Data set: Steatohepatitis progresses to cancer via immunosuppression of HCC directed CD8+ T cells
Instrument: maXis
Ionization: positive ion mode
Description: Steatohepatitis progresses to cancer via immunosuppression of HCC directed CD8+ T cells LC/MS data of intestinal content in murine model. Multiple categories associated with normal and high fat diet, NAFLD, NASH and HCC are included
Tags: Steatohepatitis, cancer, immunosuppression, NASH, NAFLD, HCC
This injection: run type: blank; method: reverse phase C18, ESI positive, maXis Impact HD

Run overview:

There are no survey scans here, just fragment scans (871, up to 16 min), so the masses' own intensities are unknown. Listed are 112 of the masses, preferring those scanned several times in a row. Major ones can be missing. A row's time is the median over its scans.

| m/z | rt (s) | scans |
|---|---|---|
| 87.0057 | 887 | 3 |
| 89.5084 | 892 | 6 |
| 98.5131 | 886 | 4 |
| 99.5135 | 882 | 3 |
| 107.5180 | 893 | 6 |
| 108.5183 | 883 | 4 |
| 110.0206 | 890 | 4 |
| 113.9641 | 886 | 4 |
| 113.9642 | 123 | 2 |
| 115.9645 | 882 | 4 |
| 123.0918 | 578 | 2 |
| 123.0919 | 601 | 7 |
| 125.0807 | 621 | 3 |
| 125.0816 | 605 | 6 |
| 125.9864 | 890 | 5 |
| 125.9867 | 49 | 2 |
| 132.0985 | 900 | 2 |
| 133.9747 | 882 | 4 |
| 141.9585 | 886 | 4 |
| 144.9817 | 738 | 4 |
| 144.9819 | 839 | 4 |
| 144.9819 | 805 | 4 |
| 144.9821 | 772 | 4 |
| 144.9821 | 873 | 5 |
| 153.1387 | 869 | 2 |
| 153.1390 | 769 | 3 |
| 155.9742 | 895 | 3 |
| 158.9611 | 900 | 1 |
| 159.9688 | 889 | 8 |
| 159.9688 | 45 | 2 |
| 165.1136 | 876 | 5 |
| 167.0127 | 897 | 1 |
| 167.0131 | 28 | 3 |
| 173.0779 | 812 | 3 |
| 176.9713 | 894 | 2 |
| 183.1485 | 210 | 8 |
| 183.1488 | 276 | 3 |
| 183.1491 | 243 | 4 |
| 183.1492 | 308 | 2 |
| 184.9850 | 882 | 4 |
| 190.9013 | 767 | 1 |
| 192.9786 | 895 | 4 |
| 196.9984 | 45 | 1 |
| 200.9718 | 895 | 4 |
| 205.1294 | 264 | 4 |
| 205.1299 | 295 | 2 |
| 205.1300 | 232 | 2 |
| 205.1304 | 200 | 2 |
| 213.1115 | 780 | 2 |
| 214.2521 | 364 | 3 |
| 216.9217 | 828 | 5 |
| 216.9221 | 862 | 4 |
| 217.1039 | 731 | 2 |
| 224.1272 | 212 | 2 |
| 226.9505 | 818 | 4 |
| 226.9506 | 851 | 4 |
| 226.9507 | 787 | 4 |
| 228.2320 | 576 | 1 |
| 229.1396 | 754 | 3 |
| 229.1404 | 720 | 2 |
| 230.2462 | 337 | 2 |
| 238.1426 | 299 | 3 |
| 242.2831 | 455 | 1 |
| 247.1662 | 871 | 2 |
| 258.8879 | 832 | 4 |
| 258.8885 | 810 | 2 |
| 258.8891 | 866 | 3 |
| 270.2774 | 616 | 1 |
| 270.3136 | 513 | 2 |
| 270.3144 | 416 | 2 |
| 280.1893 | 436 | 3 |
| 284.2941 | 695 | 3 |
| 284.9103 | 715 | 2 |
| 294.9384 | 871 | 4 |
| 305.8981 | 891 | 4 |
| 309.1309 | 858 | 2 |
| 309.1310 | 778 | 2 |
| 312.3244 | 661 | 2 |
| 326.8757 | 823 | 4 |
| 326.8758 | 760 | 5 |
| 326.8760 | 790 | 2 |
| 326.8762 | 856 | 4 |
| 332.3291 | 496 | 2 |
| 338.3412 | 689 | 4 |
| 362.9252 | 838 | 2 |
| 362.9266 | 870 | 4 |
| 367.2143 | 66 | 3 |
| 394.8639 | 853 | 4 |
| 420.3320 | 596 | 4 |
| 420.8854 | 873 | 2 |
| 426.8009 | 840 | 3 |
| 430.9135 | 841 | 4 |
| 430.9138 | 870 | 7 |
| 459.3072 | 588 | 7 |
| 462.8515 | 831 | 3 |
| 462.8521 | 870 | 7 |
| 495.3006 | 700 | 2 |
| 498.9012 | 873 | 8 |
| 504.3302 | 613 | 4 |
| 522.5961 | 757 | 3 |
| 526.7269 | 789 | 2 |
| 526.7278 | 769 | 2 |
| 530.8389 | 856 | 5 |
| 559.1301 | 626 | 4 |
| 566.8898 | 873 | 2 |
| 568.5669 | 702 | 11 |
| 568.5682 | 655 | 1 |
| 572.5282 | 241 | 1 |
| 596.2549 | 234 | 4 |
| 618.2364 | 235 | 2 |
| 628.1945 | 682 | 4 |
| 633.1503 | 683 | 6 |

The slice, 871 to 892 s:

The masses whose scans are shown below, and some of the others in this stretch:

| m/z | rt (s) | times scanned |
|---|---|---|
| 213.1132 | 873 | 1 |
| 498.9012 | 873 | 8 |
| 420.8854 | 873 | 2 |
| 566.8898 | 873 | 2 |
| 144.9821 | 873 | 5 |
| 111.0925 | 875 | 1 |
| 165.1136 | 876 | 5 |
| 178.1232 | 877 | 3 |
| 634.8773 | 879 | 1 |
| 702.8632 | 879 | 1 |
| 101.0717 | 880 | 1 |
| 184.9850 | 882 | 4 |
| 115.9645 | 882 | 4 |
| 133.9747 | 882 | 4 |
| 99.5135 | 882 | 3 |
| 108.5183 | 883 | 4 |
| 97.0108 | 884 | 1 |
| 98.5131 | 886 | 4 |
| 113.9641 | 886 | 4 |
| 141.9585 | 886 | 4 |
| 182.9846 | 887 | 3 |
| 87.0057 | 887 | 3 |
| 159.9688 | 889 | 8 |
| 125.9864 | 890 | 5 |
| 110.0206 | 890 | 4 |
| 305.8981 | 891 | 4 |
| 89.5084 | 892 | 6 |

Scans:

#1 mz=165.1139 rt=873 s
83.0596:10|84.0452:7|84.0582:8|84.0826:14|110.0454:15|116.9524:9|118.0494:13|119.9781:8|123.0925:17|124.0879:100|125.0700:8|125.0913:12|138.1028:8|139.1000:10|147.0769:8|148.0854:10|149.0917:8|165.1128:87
Ion formula C8H13N4+; adduct and structure open. This scan alone may not settle the call.
Assigned peaks:
- 165.1128 precursor
- 148.0854 C8H10N3+ (NH3 lost)
- 138.1028 C7H12N3+ (HCN lost)
- 124.0879 C6H10N3+ (C2H3N lost)
- 123.0925 C7H11N2+ (CH2N2 lost)
- 83.0596 C4H7N2+ (C4H6N2 lost)

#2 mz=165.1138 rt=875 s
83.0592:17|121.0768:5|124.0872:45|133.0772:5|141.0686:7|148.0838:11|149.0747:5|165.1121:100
Ion formula C8H13N4+; adduct and structure open.
Assigned peaks:
- 165.1121 precursor
- 124.0872 C6H10N3+ (C2H3N lost)
- 121.0768 C7H9N2+ (CH4N2 lost)
- 83.0592 C4H7N2+ (C4H6N2 lost)

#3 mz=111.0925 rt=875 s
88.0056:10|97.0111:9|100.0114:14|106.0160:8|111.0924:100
Best ion formula, uncertain: C6H11N2+. This scan alone may not settle the call.

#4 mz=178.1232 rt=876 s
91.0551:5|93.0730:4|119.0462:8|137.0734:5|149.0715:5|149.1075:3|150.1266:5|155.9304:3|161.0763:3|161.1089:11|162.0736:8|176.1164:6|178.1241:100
Ion formula C11H16NO+; adduct and structure open. This scan alone may not settle the call.

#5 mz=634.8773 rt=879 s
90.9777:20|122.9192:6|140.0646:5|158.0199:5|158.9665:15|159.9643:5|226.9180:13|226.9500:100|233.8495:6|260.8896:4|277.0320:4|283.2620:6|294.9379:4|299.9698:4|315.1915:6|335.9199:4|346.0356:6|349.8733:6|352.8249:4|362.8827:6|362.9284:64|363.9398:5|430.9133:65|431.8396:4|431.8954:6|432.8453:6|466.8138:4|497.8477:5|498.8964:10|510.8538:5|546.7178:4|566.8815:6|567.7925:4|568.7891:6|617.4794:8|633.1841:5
Reads as salt cluster ion.

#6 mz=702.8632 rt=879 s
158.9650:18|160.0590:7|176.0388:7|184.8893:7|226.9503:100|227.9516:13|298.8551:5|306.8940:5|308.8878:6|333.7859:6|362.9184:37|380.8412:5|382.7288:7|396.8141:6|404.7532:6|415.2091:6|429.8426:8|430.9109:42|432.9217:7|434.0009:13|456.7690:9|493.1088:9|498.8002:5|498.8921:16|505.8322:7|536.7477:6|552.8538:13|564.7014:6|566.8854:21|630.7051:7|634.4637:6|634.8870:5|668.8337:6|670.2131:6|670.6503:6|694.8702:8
Reads as salt cluster ion. This scan alone may not settle the call.

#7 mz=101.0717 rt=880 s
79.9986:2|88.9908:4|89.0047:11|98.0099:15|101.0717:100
Ion formula C4H9N2O+; adduct and structure open. This scan alone may not settle the call.

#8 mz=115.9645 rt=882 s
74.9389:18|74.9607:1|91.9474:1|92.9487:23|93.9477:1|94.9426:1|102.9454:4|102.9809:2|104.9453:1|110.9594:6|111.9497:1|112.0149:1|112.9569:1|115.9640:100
Reads as inorganic or metal-containing ion.

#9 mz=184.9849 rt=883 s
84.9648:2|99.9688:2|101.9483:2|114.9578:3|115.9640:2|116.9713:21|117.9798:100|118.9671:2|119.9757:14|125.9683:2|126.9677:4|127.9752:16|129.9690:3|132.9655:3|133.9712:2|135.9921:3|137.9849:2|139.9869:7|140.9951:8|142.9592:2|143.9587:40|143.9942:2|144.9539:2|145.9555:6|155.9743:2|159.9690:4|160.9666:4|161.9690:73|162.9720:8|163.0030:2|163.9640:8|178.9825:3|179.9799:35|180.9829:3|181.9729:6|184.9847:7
Reads as inorganic or metal-containing ion.

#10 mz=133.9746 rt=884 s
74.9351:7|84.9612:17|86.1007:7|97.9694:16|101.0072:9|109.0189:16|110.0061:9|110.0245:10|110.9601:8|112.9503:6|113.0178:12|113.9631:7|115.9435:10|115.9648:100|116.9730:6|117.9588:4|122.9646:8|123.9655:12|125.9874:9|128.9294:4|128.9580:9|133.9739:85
Reads as inorganic or metal-containing ion. This scan alone may not settle the call.

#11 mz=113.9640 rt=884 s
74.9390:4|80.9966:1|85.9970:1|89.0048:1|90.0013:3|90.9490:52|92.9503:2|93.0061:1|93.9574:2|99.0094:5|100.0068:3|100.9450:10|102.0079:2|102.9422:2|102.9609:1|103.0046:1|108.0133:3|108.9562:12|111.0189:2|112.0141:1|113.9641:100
Reads as inorganic or metal-containing ion.

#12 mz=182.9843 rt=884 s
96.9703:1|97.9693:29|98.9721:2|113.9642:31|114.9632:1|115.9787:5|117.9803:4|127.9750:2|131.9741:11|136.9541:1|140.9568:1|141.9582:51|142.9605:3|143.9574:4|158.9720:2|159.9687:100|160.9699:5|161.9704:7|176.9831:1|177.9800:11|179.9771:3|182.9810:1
Reads as inorganic or metal-containing ion.

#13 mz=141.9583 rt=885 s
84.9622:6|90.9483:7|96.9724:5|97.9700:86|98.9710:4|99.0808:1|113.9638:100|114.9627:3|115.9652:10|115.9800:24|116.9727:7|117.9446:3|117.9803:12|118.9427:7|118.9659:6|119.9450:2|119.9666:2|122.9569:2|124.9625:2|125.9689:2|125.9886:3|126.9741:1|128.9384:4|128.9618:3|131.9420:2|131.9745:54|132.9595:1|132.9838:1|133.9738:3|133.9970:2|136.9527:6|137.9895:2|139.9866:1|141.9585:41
Reads as inorganic or metal-containing ion.

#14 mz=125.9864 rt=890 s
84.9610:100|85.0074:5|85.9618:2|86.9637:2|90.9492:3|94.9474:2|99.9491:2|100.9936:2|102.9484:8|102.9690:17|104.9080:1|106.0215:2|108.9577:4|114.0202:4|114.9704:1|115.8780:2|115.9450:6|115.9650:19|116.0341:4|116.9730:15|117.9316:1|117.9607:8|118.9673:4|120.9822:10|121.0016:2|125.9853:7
Reads as inorganic or metal-containing ion.

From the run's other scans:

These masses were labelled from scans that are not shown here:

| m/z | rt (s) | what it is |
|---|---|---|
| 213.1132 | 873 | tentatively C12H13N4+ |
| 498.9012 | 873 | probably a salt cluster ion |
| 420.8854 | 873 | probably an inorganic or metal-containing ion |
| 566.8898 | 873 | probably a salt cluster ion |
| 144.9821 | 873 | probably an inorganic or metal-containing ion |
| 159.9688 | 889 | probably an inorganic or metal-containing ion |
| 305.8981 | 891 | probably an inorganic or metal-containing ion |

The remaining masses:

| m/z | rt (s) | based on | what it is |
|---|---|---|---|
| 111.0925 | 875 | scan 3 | tentatively C6H11N2+ |
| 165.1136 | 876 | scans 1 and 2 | probably C8H13N4+ |
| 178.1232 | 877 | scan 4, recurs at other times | probably C11H16NO+ (perhaps background, or a peak's tail) |
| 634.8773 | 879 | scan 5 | probably a salt cluster ion |
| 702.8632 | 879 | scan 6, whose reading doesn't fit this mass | unknown |
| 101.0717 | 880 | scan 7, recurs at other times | probably C4H9N2O+ (perhaps background, or a peak's tail) |
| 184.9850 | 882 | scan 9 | probably an inorganic or metal-containing ion |
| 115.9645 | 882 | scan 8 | probably an inorganic or metal-containing ion |
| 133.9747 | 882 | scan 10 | probably an inorganic or metal-containing ion |
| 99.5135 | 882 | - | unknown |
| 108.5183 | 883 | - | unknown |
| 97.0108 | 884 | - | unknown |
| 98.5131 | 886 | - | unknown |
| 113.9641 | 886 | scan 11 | probably an inorganic or metal-containing ion |
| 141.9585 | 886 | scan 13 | probably an inorganic or metal-containing ion |
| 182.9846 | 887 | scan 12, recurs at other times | probably an inorganic or metal-containing ion (perhaps background, or a peak's tail) |
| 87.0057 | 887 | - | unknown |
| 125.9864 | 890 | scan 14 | probably an inorganic or metal-containing ion |
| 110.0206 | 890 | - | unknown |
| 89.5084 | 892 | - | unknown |